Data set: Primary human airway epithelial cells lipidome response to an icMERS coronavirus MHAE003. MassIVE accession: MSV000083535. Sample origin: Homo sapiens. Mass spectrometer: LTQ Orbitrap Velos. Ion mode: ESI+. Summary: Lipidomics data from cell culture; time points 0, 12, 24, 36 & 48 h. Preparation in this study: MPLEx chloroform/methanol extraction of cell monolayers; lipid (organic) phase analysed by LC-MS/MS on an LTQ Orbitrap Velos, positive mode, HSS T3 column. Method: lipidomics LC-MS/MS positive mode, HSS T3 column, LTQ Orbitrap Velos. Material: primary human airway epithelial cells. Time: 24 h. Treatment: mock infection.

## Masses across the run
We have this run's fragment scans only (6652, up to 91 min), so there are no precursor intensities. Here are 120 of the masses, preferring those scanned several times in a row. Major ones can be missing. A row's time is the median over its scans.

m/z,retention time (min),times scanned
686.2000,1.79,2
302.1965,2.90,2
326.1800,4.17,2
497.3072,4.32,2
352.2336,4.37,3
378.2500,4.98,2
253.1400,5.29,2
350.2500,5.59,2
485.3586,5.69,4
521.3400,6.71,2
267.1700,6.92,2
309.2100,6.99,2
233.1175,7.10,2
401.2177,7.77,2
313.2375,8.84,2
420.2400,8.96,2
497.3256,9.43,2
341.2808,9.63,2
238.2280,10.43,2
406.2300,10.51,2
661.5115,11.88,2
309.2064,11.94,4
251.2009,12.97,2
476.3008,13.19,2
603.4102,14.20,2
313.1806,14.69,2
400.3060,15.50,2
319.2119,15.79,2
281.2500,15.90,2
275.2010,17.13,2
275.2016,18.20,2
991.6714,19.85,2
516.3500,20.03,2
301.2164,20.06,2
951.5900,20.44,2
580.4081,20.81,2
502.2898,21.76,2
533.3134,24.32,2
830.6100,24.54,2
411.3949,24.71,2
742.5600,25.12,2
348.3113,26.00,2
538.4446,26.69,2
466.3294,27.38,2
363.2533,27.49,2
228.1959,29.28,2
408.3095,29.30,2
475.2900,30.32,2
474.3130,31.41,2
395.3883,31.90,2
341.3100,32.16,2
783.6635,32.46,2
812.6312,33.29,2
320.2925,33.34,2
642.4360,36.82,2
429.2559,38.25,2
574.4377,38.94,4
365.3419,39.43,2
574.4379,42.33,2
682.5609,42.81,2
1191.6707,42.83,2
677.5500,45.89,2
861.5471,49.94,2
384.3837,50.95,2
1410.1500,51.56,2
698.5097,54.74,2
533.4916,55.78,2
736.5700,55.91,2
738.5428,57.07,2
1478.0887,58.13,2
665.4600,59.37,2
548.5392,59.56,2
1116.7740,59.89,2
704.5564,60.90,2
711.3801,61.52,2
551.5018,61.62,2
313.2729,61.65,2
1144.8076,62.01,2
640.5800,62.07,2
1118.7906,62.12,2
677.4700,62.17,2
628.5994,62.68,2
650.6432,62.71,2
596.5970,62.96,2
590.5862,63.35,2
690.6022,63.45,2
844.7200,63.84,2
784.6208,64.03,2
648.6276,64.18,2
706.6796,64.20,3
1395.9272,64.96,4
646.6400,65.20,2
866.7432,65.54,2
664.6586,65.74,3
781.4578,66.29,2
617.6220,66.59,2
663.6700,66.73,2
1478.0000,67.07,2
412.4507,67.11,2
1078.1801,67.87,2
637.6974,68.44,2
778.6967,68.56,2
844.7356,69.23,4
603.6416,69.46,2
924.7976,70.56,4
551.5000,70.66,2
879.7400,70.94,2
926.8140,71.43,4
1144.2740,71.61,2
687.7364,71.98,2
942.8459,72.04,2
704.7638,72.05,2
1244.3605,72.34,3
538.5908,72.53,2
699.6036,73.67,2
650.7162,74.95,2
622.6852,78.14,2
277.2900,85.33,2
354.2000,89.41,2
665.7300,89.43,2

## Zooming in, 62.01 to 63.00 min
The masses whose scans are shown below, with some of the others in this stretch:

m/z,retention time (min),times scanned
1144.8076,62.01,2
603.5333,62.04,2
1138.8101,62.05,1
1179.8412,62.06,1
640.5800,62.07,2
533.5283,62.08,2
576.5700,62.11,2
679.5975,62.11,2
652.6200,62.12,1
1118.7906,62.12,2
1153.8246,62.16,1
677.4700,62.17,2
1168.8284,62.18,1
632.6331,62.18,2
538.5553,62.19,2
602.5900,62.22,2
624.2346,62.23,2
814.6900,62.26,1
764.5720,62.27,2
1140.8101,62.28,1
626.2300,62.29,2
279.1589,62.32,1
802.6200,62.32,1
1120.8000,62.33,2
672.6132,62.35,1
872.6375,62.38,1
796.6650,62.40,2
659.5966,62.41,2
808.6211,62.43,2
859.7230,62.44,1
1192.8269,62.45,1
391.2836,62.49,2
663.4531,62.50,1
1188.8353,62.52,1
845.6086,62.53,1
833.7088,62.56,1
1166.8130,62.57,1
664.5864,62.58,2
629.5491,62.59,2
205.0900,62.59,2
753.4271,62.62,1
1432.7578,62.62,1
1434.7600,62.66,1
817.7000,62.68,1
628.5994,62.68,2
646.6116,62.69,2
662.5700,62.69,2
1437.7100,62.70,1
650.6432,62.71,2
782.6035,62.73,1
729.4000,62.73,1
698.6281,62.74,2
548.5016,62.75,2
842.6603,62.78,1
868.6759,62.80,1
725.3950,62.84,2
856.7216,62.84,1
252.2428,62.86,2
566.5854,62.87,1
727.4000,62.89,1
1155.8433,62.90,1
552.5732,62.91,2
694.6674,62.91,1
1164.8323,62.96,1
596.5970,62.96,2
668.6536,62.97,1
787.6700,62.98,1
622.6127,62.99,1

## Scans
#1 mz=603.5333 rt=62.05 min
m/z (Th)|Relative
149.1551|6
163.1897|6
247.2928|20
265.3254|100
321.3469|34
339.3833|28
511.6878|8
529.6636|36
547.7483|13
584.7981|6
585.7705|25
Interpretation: Ion formula C39H71O4+; adduct and structure open. A better scan would help confirm this.

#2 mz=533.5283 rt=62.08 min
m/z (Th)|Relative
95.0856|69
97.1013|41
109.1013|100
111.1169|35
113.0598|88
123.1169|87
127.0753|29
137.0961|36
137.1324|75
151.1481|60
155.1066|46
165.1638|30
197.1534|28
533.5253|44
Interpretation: Ion C36H69O2+, likely [M+H]+ of C36H68O2; structure open. (p = 0.89).
Assigned peaks:
m/z 95.0856 C7H11+
m/z 97.1013 C7H13+
m/z 109.1013 C8H13+
m/z 111.1169 C8H15+
m/z 113.0598 C6H9O2+
m/z 123.1169 C9H15+
m/z 127.0753 C7H11O2+
m/z 137.0961 C9H13O+
m/z 137.1324 C10H17+
m/z 151.1481 C11H19+
m/z 155.1066 C9H15O2+
m/z 165.1638 C12H21+
m/z 197.1534 C12H21O2+
m/z 533.5253 C36H69O2+ (precursor)

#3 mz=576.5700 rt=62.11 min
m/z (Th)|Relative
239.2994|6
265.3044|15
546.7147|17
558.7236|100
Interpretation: Reads as inorganic or metal-containing ion. (p = 0.80)

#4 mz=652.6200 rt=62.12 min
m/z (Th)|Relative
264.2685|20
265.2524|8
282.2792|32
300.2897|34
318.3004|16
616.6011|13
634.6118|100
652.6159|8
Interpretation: A weak lead: Cer 41:1;O3, C41H81NO4, [M+H]+. (p = 0.54).
Assigned peaks:
m/z 264.2685 C18H34N+
m/z 265.2524 C18H33O+
m/z 282.2792 C18H36NO+
m/z 300.2897 C18H38NO2+
m/z 318.3004 C18H40NO3+
m/z 616.6011 C41H78NO2+
m/z 634.6118 C41H80NO3+

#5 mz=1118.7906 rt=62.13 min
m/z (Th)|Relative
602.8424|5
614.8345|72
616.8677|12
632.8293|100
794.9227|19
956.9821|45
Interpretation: Ion formula C60H112NO17+; adduct and structure open. A better scan would help confirm this. Some main peaks are unassigned, so the spectrum may be mixed.

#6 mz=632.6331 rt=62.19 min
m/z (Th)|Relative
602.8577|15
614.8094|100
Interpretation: Ion formula C42H82NO2+; adduct and structure open. A better scan would help confirm this. Some main peaks are unassigned, so the spectrum may be mixed.

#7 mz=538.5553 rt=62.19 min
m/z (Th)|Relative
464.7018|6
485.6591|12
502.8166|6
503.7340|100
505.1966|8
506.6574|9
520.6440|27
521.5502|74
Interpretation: Best ion formula, uncertain: C35H72NO2+. A better scan would help confirm this.

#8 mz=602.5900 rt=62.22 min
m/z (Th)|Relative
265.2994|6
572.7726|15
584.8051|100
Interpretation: Best ion formula, uncertain: C40H76NO2+. A better scan would help confirm this. Some main peaks are unassigned, so the spectrum may be mixed.

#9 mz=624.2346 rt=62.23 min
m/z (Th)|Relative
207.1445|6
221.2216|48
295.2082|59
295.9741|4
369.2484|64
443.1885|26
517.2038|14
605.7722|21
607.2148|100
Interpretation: Reads as siloxane background ion. A better scan would help confirm this. (p = 0.93)

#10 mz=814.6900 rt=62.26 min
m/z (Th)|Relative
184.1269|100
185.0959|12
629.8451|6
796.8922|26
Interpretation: Best ion formula, uncertain: C51H92NO6+. Some main peaks are unassigned, so the spectrum may be mixed.

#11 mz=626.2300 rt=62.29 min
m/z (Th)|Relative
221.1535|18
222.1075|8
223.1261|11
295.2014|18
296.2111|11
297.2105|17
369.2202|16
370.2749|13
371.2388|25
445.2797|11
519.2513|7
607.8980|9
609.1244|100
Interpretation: Reads as siloxane background ion. A better scan would help confirm this. (p = 0.93)

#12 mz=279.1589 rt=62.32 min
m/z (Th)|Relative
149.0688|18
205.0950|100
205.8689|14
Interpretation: Best ion formula, uncertain: C16H23O4+. A better scan would help confirm this. Some main peaks are unassigned, so the spectrum may be mixed.

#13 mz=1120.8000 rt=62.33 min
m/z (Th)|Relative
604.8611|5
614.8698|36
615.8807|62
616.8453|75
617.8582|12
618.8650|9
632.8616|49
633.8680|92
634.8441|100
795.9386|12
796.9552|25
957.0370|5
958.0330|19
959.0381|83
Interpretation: Best ion formula, uncertain: C60H112NO17+. The selected precursor is its M+2 isotope peak.

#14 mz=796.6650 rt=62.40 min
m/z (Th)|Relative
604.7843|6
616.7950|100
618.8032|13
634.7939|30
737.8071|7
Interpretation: Ion formula C47H90NO8+; adduct and structure open. A better scan would help confirm this. Some main peaks are unassigned, so the spectrum may be mixed.

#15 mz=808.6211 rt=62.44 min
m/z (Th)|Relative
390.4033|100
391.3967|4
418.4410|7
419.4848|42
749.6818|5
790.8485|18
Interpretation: Best ion formula, uncertain: C47H87NO7P+. A better scan would help confirm this. Some main peaks are unassigned, so the spectrum may be mixed.

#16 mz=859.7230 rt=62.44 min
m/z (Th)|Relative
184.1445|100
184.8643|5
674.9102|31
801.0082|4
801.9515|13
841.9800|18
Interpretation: Probably SM 44:1;O3, C49H99N2O7P, as [M+H]+. A better scan would help confirm this. (p = 0.76)

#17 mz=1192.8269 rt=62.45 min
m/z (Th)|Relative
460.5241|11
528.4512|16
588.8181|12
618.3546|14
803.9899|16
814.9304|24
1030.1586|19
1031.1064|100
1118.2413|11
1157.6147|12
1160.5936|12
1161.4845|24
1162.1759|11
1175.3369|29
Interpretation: Best ion formula, uncertain: C60H110N11O13+.

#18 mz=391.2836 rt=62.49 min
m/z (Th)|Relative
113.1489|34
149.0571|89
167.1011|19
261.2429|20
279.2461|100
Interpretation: Best ion formula, uncertain: C24H39O4+. A better scan would help confirm this. Some main peaks are unassigned, so the spectrum may be mixed.

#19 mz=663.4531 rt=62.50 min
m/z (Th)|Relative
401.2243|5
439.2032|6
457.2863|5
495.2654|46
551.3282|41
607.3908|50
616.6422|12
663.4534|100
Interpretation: [M+H]+ of C42H63O4P, probably Tris(2,4-di-tert-butylphenyl)phosphate, CC(C)(C)c1ccc(OP(=O)(Oc2ccc(C(C)(C)C)cc2C(C)(C)C)Oc2ccc(C(C)(C)C)cc2C(C)(C)C)c(C(C)(C)C)c1. (p = 0.77). Class: Organic phosphoric acids and derivatives.
Possible structures for C42H63O4P [M+H]+ (probability):
Tris(2,4-di-tert-butylphenyl)phosphate, CC(C)(C)c1ccc(OP(=O)(Oc2ccc(C(C)(C)C)cc2C(C)(C)C)Oc2ccc(C(C)(C)C)cc2C(C)(C)C)c(C(C)(C)C)c1, p=0.77
tris(3,5-ditert-butylphenyl) phosphate, CC(C)(C)c1cc(OP(=O)(Oc2cc(C(C)(C)C)cc(C(C)(C)C)c2)Oc2cc(C(C)(C)C)cc(C(C)(C)C)c2)cc(C(C)(C)C)c1, p=0.04
other, p=0.19
Assigned peaks:
m/z 401.2243 C24H34O3P+
m/z 439.2032 C26H32O4P+
m/z 457.2863 C28H42O3P+
m/z 495.2654 C30H40O4P+
m/z 551.3282 C34H48O4P+
m/z 607.3908 C38H56O4P+
m/z 663.4534 C42H64O4P+ (precursor)

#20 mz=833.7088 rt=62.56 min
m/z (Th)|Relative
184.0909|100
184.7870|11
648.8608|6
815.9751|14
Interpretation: Ion formula C47H98N2O7P+; adduct and structure open. A better scan would help confirm this. Some main peaks are unassigned, so the spectrum may be mixed.

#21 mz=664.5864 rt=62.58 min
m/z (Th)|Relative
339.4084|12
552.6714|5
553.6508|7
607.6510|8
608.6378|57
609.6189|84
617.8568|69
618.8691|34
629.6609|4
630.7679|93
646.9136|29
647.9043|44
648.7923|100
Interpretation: Best ion formula, uncertain: C41H78NO5+. A better scan would help confirm this. Some main peaks are unassigned, so the spectrum may be mixed.

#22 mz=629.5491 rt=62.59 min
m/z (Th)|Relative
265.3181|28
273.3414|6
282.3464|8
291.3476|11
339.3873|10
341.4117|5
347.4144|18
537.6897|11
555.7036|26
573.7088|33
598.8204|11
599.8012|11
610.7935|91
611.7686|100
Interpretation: Reads as inorganic or metal-containing ion. A better scan would help confirm this. (p = 0.77)

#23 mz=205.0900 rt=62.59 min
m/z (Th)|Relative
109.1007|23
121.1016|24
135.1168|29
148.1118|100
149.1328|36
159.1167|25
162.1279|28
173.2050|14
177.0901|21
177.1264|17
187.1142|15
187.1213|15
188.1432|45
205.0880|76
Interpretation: Small ions: 159.1167 C12H15+, 109.1007 C8H13+. No formula scored well. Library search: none.

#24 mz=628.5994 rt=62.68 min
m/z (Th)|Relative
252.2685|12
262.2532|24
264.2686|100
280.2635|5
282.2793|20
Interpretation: Ion formula C42H78NO2+; adduct and structure open. (p = 0.99). Class: Sphingolipids.
Assigned peaks:
m/z 252.2685 C17H34N+
m/z 262.2532 C18H32N+
m/z 264.2686 C18H34N+
m/z 280.2635 C18H34NO+
m/z 282.2793 C18H36NO+

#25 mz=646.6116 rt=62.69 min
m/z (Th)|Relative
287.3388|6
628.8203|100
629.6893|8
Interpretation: Ion formula C42H80NO3+; adduct and structure open. A better scan would help confirm this. Some main peaks are unassigned, so the spectrum may be mixed.

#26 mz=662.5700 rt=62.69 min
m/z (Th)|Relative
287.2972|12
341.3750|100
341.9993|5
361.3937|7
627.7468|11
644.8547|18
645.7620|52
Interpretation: Ion formula C41H76NO5+; adduct and structure open. A better scan would help confirm this.

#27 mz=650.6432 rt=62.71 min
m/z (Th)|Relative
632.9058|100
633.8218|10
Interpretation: Best ion formula, uncertain: C42H84NO3+. Some main peaks are unassigned, so the spectrum may be mixed.

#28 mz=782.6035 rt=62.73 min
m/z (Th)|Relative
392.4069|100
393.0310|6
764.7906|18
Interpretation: Best ion formula, uncertain: C45H85NO7P+. Some main peaks are unassigned, so the spectrum may be mixed.

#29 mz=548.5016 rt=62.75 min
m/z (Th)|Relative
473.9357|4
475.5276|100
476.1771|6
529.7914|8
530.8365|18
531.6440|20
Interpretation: Reads as inorganic or metal-containing ion. (p = 0.80)

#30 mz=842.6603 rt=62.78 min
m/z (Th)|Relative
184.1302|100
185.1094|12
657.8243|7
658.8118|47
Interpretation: Best ion formula, uncertain: C48H93NO8P+. A better scan would help confirm this. Some main peaks are unassigned, so the spectrum may be mixed.

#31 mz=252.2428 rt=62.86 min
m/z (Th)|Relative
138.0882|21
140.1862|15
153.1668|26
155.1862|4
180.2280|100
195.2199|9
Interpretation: Ion formula C15H30N3+; adduct and structure open. A better scan would help confirm this. Some main peaks are unassigned, so the spectrum may be mixed.

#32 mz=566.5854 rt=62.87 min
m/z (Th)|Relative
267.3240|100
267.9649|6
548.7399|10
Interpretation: Best ion formula, uncertain: C37H76NO2+. A better scan would help confirm this. Some main peaks are unassigned, so the spectrum may be mixed.

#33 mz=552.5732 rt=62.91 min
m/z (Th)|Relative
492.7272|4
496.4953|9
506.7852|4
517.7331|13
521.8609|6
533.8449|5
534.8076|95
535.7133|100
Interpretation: Reads as inorganic or metal-containing ion. (p = 0.80)

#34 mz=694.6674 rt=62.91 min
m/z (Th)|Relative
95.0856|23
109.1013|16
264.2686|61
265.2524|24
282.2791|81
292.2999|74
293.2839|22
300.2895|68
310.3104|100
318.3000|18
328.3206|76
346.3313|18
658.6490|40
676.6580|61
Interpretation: Ion C44H88NO4+, likely [M+H]+ of C44H87NO4; structure open. (p = 0.71). Class: Sphingolipids.
Assigned peaks:
m/z 95.0856 C7H11+
m/z 109.1013 C8H13+
m/z 264.2686 C18H34N+
m/z 265.2524 C18H33O+
m/z 282.2791 C18H36NO+
m/z 292.2999 C20H38N+
m/z 293.2839 C20H37O+
m/z 300.2895 C18H38NO2+
m/z 310.3104 C20H40NO+
m/z 318.3000 C18H40NO3+
m/z 328.3206 C20H42NO2+
m/z 346.3313 C20H44NO3+
m/z 658.6490 C44H84NO2+
m/z 676.6580 C44H86NO3+

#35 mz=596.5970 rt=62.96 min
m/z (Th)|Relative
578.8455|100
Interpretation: Best ion formula, uncertain: C38H78NO3+. Some main peaks are unassigned, so the spectrum may be mixed.

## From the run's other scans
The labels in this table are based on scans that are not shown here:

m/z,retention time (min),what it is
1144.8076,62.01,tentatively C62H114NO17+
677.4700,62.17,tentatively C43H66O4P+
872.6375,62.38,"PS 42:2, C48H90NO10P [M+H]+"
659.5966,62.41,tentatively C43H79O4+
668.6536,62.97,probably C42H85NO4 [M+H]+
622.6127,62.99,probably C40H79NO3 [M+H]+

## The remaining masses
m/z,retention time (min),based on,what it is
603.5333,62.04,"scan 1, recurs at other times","probably C39H71O4+ (perhaps background, or a peak's tail)"
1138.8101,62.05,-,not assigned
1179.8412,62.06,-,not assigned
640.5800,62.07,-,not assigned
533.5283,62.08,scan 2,probably C36H68O2 [M+H]+
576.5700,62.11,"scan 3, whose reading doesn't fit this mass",not assigned
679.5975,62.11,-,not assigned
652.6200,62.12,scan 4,"tentatively Cer 41:1;O3, C41H81NO4 [M+H]+"
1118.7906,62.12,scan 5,probably C60H112NO17+ (the spectrum may be mixed)
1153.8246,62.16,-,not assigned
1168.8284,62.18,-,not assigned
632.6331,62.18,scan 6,probably C42H82NO2+ (the spectrum may be mixed)
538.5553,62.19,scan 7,tentatively C35H72NO2+
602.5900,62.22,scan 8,tentatively C40H76NO2+ (the spectrum may be mixed)
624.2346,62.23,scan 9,probably a siloxane background ion
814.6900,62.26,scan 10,tentatively C51H92NO6+ (the spectrum may be mixed)
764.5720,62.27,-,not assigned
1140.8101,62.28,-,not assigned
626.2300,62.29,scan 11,probably a siloxane background ion
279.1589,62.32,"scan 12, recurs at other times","tentatively C16H23O4+ (the spectrum may be mixed) (perhaps background, or a peak's tail)"
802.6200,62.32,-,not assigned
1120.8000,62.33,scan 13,perhaps an isotope peak of C60H112NO17+
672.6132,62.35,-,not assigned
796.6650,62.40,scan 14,probably C47H90NO8+ (the spectrum may be mixed)
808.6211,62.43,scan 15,tentatively C47H87NO7P+ (the spectrum may be mixed)
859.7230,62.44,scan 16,"likely SM 44:1;O3, C49H99N2O7P [M+H]+"
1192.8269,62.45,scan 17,tentatively C60H110N11O13+
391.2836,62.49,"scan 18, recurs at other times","tentatively C24H39O4+ (the spectrum may be mixed) (perhaps background, or a peak's tail)"
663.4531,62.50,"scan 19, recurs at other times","likely Tris(2,4-di-tert-butylphenyl)phosphate, C42H63O4P [M+H]+, usually a lab contaminant (perhaps background, or a peak's tail)"
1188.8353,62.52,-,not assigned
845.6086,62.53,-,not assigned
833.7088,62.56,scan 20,probably C47H98N2O7P+ (the spectrum may be mixed)
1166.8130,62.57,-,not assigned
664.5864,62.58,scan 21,tentatively C41H78NO5+ (the spectrum may be mixed)
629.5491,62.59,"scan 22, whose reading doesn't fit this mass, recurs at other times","not assigned (perhaps background, or a peak's tail)"
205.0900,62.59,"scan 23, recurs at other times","not assigned (perhaps background, or a peak's tail)"
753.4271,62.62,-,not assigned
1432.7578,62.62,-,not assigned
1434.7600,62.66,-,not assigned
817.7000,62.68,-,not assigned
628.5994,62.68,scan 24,C42H78NO2+
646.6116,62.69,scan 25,probably C42H80NO3+ (the spectrum may be mixed)
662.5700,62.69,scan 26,probably C41H76NO5+
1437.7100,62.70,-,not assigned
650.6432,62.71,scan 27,tentatively C42H84NO3+ (the spectrum may be mixed)
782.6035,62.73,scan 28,tentatively C45H85NO7P+ (the spectrum may be mixed)
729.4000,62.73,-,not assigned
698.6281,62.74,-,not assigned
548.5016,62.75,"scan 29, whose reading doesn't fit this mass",not assigned
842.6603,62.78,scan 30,tentatively C48H93NO8P+ (the spectrum may be mixed)
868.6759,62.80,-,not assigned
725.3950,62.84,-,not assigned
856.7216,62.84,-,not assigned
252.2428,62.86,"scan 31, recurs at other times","probably C15H30N3+ (the spectrum may be mixed) (perhaps background, or a peak's tail)"
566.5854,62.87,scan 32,tentatively C37H76NO2+ (the spectrum may be mixed)
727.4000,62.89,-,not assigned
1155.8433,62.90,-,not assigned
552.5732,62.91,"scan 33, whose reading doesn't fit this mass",not assigned
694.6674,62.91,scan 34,probably C44H87NO4 [M+H]+
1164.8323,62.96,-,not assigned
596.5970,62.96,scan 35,tentatively C38H78NO3+ (the spectrum may be mixed)
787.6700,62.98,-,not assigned